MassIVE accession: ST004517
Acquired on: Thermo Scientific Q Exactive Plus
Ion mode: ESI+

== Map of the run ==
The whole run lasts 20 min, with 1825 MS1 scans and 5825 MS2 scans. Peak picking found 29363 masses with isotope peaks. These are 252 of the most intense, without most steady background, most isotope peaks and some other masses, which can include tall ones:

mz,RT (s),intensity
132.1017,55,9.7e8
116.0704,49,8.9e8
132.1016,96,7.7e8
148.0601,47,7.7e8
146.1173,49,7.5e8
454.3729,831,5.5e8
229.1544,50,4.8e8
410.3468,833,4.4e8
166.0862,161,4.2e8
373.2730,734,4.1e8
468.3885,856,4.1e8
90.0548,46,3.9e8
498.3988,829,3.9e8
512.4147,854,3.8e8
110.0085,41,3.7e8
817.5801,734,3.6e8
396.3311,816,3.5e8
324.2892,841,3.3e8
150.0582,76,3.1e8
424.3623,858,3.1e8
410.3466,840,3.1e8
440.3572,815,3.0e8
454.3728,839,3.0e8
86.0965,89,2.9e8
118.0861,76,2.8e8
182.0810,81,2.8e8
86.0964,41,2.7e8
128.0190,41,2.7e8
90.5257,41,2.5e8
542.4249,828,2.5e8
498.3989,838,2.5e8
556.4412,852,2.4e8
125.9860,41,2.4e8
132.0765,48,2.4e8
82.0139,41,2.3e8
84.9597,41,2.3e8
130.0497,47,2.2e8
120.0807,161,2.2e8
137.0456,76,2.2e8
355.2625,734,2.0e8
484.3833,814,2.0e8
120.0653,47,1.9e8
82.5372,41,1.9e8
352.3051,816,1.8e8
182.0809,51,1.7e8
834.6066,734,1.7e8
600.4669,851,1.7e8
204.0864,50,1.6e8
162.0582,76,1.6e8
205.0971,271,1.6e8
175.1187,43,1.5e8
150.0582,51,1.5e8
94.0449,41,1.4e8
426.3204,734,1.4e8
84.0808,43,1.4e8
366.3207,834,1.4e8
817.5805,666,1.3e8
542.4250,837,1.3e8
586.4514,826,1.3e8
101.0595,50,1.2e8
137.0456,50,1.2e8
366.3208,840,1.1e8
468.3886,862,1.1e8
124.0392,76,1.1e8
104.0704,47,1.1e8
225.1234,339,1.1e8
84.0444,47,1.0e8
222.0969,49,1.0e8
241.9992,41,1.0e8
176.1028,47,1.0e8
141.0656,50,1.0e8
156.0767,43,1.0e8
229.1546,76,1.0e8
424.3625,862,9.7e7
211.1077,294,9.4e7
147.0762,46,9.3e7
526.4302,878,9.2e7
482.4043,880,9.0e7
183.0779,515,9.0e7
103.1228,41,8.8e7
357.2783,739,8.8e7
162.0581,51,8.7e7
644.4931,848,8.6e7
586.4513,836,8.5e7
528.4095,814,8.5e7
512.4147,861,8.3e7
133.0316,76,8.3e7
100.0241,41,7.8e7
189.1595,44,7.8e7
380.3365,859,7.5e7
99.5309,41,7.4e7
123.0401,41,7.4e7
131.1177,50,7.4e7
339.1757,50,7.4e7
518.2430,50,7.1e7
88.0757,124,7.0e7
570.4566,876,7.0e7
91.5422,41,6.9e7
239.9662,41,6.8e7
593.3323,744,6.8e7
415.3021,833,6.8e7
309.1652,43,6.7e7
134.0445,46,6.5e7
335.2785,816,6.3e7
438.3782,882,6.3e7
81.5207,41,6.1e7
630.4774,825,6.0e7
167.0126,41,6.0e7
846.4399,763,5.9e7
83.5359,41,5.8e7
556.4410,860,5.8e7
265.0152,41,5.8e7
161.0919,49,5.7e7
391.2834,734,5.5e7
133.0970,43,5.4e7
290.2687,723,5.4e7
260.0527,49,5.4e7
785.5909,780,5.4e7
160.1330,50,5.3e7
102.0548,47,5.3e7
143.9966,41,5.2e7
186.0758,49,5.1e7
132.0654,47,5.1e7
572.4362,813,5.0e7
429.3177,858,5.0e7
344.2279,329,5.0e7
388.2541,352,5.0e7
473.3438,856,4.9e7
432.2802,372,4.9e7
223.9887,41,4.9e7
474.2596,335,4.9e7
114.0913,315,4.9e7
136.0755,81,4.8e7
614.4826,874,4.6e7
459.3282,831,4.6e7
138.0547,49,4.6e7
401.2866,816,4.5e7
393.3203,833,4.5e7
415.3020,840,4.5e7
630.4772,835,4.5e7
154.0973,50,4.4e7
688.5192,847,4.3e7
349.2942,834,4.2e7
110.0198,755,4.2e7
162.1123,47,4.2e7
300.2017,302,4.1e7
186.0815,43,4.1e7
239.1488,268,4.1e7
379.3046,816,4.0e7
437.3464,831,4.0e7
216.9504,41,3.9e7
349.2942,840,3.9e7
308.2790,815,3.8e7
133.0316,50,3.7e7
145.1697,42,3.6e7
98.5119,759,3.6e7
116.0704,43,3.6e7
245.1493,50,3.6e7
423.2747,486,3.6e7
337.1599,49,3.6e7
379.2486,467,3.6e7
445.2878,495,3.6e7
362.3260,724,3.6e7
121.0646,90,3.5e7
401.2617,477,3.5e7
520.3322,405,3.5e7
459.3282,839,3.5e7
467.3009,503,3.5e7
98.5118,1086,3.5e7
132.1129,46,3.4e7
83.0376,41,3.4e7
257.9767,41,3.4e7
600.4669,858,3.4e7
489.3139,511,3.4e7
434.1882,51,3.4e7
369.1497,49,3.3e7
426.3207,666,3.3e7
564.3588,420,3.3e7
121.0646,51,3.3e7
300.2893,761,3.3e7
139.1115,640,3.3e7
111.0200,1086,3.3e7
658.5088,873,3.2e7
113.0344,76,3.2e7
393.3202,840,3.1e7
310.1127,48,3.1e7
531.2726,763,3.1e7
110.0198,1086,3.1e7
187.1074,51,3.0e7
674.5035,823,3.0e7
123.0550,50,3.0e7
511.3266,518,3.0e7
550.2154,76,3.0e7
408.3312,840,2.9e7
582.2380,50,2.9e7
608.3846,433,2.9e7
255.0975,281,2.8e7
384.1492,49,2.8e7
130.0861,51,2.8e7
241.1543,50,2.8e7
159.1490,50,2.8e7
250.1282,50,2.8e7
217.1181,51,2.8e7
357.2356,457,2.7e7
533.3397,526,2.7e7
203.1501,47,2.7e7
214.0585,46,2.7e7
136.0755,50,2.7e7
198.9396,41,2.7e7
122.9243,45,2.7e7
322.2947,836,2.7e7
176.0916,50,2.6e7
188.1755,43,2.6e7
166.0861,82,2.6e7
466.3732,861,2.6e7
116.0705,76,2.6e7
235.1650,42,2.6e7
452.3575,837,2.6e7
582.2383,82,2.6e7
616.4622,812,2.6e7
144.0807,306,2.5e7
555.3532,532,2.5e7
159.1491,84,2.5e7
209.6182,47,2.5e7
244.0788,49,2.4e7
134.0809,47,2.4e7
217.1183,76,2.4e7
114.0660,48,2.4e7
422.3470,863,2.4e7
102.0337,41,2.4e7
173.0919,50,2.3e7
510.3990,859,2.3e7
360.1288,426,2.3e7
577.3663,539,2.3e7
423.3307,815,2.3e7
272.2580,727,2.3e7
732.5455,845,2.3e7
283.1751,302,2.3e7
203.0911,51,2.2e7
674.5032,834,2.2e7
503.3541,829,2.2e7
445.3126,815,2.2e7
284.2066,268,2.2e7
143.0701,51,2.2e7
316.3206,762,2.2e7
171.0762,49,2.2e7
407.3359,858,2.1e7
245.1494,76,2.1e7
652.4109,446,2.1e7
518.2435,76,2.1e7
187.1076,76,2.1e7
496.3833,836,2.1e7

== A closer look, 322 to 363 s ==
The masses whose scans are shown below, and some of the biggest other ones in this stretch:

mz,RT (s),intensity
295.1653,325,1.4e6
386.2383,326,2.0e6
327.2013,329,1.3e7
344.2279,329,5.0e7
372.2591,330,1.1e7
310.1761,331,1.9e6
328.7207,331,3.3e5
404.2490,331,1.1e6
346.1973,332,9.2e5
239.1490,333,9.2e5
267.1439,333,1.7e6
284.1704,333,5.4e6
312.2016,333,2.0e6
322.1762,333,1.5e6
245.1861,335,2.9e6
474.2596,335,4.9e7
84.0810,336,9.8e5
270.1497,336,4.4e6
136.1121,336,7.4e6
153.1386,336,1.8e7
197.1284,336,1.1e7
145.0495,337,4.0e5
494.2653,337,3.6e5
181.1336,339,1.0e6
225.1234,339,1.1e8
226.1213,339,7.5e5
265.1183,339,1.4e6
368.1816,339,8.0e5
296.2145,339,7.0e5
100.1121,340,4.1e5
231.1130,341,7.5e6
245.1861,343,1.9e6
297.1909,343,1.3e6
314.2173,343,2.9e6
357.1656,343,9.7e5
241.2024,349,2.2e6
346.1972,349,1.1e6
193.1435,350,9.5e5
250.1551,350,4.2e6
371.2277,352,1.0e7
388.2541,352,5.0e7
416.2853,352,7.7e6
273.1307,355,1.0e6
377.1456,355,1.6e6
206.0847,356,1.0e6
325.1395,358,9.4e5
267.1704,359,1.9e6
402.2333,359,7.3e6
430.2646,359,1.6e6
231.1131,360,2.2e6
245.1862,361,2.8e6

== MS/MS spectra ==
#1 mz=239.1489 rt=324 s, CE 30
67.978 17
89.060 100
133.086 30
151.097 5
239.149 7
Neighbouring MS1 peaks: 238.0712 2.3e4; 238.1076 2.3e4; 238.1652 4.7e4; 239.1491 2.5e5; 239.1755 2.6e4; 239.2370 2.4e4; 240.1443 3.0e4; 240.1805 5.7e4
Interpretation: [M+H]+ of C10H22O6, probably pentaethylene glycol, OCCOCCOCCOCCOCCO. Likely class: Organooxygen compounds.
Peak formulas, by exact mass:
  89.060 C4H9O2+ (piece *CCOCCO)
  151.097 C6H15O4+ (piece *OCCOCCOCCO)
  239.149 precursor
Chance of each structure for C10H22O6 [M+H]+:
  pentaethylene glycol, OCCOCCOCCOCCOCCO 88%
  other 12%

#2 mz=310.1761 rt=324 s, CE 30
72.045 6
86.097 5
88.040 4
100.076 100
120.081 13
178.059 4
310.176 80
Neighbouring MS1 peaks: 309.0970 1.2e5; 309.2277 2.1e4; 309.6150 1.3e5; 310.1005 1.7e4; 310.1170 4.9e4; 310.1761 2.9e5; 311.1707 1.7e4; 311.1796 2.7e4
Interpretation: Best ion formula, uncertain: C15H24N3O4+.
Peak formulas, by exact mass:
  72.045 C3H6NO+
  86.097 C5H12N+
  88.040 C3H6NO2+
  100.076 C5H10NO+
  120.081 C8H10N+
  310.176 precursor
Chance of each structure:
  2-amino-4-methoxy-5-(3-morpholin-4-ylpropoxy)benzamide, COc1cc(N)c(C(N)=O)cc1OCCCN1CCOCC1 as [M+H]+ 10%
  2-[(2-morpholin-4-ylacetyl)amino]-3-phenylpropanoic acid, O=C(CN1CCOCC1)NC(Cc1ccccc1)C(=O)O as [M+NH4]+ 9%
  other 81%

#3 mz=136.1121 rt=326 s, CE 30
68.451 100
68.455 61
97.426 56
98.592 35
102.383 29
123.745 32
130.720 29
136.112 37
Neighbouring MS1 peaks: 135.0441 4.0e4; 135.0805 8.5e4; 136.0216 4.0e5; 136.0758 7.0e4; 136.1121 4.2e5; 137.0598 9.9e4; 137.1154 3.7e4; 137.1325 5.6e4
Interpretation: Best ion formula, uncertain: C9H14N+. This scan alone may not settle the call. Some main peaks are unassigned, so the spectrum may be mixed. The spectrum may be mixed.

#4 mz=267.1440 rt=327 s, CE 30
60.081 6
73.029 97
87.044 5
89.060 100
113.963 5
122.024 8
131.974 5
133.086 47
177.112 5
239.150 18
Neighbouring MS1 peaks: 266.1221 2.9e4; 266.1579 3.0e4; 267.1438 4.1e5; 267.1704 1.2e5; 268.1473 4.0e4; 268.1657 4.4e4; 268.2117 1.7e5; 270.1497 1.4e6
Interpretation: Likely formula C11H22O7 ([M+H]+, ion C11H23O7+). Likely class: Carboxylic acids and derivatives.
Peak formulas, by exact mass:
  73.029 C3H5O2+
  87.044 C4H7O2+
  89.060 C4H9O2+
  177.112 C8H17O4+ (C3H6O3 lost)
Chance of each structure for C11H22O7 [M+H]+:
  O=COCCOCCOCCOCCOCCO (in silico) 22%
  other 78%

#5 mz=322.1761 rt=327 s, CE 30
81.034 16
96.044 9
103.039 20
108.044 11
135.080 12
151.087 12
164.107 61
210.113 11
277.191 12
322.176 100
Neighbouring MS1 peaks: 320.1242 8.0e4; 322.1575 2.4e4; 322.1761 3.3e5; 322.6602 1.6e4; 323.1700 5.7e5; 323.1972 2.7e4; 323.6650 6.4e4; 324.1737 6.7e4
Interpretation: Best ion formula, uncertain: C16H24N3O4+. This scan alone may not settle the call.
Peak formulas, by exact mass:
  81.034 C5H5O+
  96.044 C5H6NO+
  103.039 C4H7O3+
  108.044 C6H6NO+
  135.080 C9H11O+
  151.087 C8H11N2O+
  164.107 C10H14NO+
  210.113 C11H16NO3+
  322.176 precursor

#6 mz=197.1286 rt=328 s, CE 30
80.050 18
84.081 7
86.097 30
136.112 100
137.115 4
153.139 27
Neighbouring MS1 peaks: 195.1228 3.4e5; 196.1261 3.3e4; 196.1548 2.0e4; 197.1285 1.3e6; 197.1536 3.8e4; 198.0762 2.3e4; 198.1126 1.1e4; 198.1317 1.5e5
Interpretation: Best ion formula, uncertain: C10H17N2O2+.
Peak formulas, by exact mass:
  80.050 C5H6N+
  84.081 C5H10N+
  86.097 C5H12N+
  136.112 C9H14N+ (CH3NO2 lost)
  153.139 C9H17N2+ (CO2 lost)

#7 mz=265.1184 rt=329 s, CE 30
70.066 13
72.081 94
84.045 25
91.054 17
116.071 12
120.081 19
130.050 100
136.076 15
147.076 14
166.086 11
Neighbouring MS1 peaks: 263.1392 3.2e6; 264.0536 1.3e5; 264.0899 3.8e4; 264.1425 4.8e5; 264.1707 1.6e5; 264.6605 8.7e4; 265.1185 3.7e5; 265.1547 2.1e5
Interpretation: C13H16N2O4, seen as [M+H]+; assigned to Phenylacetylglutamine, NC(=O)CCC(NC(=O)Cc1ccccc1)C(=O)O. Likely class: Carboxylic acids and derivatives.
Peak formulas, by exact mass:
  70.066 C4H8N+
  72.081 C4H10N+
  84.045 C4H6NO+
  91.054 C7H7+ benzyl/tropylium
  116.071 C5H10NO2+
  120.081 C8H10N+
  130.050 C5H8NO3+ (piece *C(CCC(N)=O)C(=O)O)
  136.076 C8H10NO+ (piece *NC(=O)Cc1ccccc1)
  147.076 C5H11N2O3+ (piece *NC(CCC(N)=O)C(=O)O)
  166.086 C9H12NO2+ (C4H5NO2 lost)
Chance of each structure for C13H16N2O4 [M+H]+:
  Phenylacetylglutamine, NC(=O)CCC(NC(=O)Cc1ccccc1)C(=O)O 93%
  other 7%

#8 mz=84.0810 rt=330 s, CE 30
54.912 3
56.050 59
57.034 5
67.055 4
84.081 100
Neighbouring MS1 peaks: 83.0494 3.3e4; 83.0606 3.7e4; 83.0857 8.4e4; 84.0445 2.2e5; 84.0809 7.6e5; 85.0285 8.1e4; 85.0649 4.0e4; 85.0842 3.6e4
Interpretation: The ion is C5H10N+. May be an in-source fragment.
Peak formulas, by exact mass:
  56.050 C3H6N+ (C2H4 lost)
  67.055 C5H7+ (NH3 lost)
  84.081 precursor

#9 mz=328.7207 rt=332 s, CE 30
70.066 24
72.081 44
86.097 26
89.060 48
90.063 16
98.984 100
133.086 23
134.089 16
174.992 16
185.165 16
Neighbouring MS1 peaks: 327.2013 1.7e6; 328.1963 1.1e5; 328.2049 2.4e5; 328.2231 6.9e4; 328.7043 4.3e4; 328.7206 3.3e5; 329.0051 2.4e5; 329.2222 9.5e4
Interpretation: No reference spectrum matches. No formula scored well. Low-mass fragments fit 89.060 C4H9O2+, 86.097 C5H12N+, 72.081 C4H10N+, 70.066 C4H8N+. The spectrum may be mixed.

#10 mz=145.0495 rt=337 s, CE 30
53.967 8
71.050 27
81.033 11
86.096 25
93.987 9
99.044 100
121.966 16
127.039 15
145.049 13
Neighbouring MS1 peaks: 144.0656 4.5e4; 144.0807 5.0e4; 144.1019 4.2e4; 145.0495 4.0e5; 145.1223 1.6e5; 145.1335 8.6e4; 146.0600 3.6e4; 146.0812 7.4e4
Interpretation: Formula only (level 4): C6H8O4, [M+H]+.
Peak formulas, by exact mass:
  71.050 C4H7O+ (C2H2O3 lost)
  81.033 C5H5O+ (CH2O2 + H2O lost)
  99.044 C5H7O2+ (CH2O2 lost)
  127.039 C6H7O3+ (H2O lost)
  145.049 precursor

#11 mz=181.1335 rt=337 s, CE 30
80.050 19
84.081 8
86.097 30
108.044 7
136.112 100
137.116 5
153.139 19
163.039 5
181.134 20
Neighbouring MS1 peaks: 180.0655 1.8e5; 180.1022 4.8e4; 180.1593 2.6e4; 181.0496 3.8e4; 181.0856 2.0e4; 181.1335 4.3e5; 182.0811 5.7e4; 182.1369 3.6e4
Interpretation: The ion is C10H17N2O+.
Peak formulas, by exact mass:
  80.050 C5H6N+
  84.081 C5H10N+ (C5H7NO lost)
  86.097 C5H12N+ (C5H5NO lost)
  108.044 C6H6NO+ (C4H11N lost)
  136.112 C9H14N+ (CH3NO lost)
  153.139 C9H17N2+ (CO lost)
  181.134 precursor

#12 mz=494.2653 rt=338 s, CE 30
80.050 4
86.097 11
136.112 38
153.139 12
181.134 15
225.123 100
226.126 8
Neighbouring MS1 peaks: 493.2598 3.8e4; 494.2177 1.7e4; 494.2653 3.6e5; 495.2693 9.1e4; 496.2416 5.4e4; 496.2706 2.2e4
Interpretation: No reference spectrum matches. Candidate ion formulas, none certain: C23H41N3NaO5S+, score 0.14. Low-mass fragments fit 153.139 C9H17N2+, 136.112 C9H14N+, 86.097 C5H12N+.

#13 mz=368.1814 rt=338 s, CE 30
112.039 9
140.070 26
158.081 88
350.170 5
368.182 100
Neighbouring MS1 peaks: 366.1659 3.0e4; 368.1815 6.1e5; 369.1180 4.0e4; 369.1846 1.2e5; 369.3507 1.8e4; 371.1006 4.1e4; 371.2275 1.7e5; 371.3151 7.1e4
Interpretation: The ion is C17H26N3O6+.
Peak formulas, by exact mass:
  112.039 C5H6NO2+
  140.070 C7H10NO2+
  158.081 C7H12NO3+
  350.170 C17H24N3O5+ (H2O lost)
  368.182 precursor

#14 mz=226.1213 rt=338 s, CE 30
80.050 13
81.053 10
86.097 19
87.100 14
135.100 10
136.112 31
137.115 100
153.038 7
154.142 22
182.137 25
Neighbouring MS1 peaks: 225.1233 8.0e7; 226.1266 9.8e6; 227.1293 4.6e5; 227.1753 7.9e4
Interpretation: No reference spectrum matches. No formula scored well. Low-mass fragments fit 136.112 C9H14N+, 86.097 C5H12N+, 80.050 C5H6N+. The spectrum may be mixed.

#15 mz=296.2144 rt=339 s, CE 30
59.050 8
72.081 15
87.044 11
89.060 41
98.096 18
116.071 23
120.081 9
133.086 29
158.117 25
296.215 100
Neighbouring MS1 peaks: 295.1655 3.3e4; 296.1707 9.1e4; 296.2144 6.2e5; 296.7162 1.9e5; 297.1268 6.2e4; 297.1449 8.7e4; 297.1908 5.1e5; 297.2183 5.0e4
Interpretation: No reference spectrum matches. No formula scored well. Low-mass fragments fit 120.081 C8H10N+, 98.096 C6H12N+, 89.060 C4H9O2+, 87.044 C4H7O2+, 72.081 C4H10N+, 59.050 C3H7O+.

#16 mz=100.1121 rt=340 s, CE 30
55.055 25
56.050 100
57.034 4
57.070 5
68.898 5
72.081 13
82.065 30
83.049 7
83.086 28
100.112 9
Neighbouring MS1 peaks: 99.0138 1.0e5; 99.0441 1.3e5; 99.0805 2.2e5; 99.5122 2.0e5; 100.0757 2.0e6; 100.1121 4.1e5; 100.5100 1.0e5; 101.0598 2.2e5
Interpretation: Likely formula C6H13N ([M+H]+, ion C6H14N+).
Peak formulas, by exact mass:
  55.055 C4H7+ (C2H7N lost)
  56.050 C3H6N+ (C3H8 lost)
  57.070 C4H9+ (C2H5N lost)
  72.081 C4H10N+ (C2H4 lost)
  83.086 C6H11+ (NH3 lost)
  100.112 precursor
Chance of each structure for C6H13N [M+H]+:
  Cyclohexylamine, NC1CCCCC1 44%
  other 56%

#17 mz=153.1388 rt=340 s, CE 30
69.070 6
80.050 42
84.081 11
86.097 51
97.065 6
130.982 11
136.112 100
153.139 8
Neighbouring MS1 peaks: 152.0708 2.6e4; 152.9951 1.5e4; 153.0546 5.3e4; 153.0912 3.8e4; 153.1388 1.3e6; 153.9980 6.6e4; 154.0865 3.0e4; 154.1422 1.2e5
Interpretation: Comes out with scan 6, which has this ion among its fragments, so it may be a piece formed before the scan. Going by this scan only: The ion is C9H17N2+. May be an in-source fragment.
Peak formulas, by exact mass:
  69.070 C5H9+ (C4H8N2 lost)
  80.050 C5H6N+ (C4H11N lost)
  84.081 C5H10N+ (C4H7N lost)
  86.097 C5H12N+ (C4H5N lost)
  136.112 C9H14N+ (NH3 lost)
  153.139 precursor

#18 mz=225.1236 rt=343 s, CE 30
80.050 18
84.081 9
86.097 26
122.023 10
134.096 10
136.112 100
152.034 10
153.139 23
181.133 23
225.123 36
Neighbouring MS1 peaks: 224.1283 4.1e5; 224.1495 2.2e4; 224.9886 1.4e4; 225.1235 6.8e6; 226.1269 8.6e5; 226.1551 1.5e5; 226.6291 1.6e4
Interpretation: The ion is C11H17N2O3+.
Peak formulas, by exact mass:
  80.050 C5H6N+
  84.081 C5H10N+
  86.097 C5H12N+
  122.023 C6H4NO2+
  134.096 C9H12N+ (C2H5NO3 lost)
  136.112 C9H14N+ (C2H3NO3 lost)
  152.034 C7H6NO3+ (C4H11N lost)
  153.139 C9H17N2+ (C2O3 lost)
  181.133 C10H17N2O+ (CO2 lost)
  225.123 precursor

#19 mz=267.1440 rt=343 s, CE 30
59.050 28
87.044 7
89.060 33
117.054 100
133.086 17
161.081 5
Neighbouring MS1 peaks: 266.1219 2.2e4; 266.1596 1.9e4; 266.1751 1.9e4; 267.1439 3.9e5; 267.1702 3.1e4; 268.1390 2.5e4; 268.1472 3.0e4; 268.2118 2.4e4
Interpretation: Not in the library, but it fragments like 2,5,8,11,14-Pentaoxahexadecan-16-ol (COCCOCCOCCOCCOCCO) offset by +13.9793 = +O -H2. So [M+H]+ of C11H22O7. Most simply CH2 oxidized to a carbonyl, position undetermined. Treat the relationship as a lead only.
Peak formulas, by exact mass:
  59.050 C3H7O+
  87.044 C4H7O2+
  89.060 C4H9O2+
  117.054 C5H9O3+
  161.081 C7H13O4+

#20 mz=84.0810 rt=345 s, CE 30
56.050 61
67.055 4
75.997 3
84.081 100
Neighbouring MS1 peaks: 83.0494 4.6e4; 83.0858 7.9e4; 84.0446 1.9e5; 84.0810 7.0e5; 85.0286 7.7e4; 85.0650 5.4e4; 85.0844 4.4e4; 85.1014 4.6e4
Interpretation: The ion is C5H10N+. May be an in-source fragment.
Peak formulas, by exact mass:
  56.050 C3H6N+ (C2H4 lost)
  67.055 C5H7+ (NH3 lost)
  84.081 precursor

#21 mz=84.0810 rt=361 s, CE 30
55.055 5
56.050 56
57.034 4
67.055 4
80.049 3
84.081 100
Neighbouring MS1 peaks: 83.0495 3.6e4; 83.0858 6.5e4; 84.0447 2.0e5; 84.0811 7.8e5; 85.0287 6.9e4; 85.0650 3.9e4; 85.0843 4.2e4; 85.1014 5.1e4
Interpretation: The ion is C5H10N+. May be an in-source fragment.
Peak formulas, by exact mass:
  55.055 C4H7+ (CH3N lost)
  56.050 C3H6N+ (C2H4 lost)
  67.055 C5H7+ (NH3 lost)
  84.081 precursor

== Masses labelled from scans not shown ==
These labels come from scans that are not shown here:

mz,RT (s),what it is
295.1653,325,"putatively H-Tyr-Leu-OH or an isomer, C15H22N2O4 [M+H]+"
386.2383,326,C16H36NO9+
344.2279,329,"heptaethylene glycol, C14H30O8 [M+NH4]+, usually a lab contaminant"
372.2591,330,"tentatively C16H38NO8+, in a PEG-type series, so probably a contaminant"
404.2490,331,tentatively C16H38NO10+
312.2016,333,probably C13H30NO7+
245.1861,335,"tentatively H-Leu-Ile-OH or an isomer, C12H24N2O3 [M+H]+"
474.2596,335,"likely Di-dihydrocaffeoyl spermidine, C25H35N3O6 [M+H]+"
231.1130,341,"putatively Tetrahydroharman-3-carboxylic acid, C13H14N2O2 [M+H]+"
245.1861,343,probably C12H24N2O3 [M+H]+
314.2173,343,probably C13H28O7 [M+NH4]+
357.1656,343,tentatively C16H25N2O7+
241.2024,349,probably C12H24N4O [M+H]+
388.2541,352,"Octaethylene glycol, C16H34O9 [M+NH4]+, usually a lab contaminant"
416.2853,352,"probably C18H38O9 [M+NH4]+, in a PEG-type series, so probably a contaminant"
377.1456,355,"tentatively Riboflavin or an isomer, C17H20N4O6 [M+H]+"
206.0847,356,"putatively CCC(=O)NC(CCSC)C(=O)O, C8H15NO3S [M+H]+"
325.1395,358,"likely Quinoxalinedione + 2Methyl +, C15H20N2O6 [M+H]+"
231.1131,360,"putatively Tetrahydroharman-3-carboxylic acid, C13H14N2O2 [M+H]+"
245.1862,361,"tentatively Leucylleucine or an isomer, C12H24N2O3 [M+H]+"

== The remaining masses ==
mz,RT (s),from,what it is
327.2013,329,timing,"probably [M+H]+ of the molecule that gives 344.2279 (heptaethylene glycol), usually a lab contaminant"
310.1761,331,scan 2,tentatively C15H24N3O4+
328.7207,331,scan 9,unknown
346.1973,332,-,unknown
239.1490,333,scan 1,"likely pentaethylene glycol, C10H22O6 [M+H]+, usually a lab contaminant"
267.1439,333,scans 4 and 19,probably C11H22O7 [M+H]+
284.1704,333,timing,probably [M+NH4]+ of the molecule that gives 267.1439 (C11H22O7)
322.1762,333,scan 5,tentatively C16H24N3O4+
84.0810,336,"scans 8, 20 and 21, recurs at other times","C5H10N+ (perhaps background, or a peak's tail)"
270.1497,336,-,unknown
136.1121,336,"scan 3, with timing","C9H14N+, probably an in-source fragment of the molecule that gives 153.1386 (C9H17N2+)"
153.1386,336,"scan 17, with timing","C9H17N2+, probably an in-source fragment of the molecule that gives 197.1284 (tentatively C10H17N2O2+)"
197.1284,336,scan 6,tentatively C10H17N2O2+
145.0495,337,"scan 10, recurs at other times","probably C6H8O4 [M+H]+ (perhaps background, or a peak's tail)"
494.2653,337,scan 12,unknown
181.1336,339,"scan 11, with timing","C10H17N2O+, probably an in-source fragment of the molecule that gives 225.1234 (C11H17N2O3+)"
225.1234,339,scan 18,C11H17N2O3+
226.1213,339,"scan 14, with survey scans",probably an isotope peak of 225.1234
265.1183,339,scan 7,"Phenylacetylglutamine, C13H16N2O4 [M+H]+"
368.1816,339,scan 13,C17H26N3O6+
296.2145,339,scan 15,unknown
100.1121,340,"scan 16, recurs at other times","probably C6H13N [M+H]+ (perhaps background, or a peak's tail)"
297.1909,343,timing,probably [M+H]+ of the molecule that gives 314.2173 (C13H28O7)
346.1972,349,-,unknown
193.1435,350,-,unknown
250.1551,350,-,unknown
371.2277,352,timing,"probably [M+H]+ of the molecule that gives 388.2541 (Octaethylene glycol), usually a lab contaminant"
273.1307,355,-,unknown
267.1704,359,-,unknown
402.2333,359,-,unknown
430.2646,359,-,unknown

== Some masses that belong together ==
- At 329 s, 2 masses probably come from one molecule, heptaethylene glycol (C14H30O8), usually a lab contaminant: 344.2279 [M+NH4]+ and 327.2013 [M+H]+.
- At 333 s, 2 masses probably come from one molecule, C11H22O7: 267.1439 [M+H]+ and 284.1704 [M+NH4]+.
- At 343 s, 2 masses probably come from one molecule, C13H28O7: 314.2173 [M+NH4]+ and 297.1909 [M+H]+.
- At 352 s, 2 masses probably come from one molecule, Octaethylene glycol (C16H34O9), usually a lab contaminant: 388.2541 [M+NH4]+ and 371.2277 [M+H]+.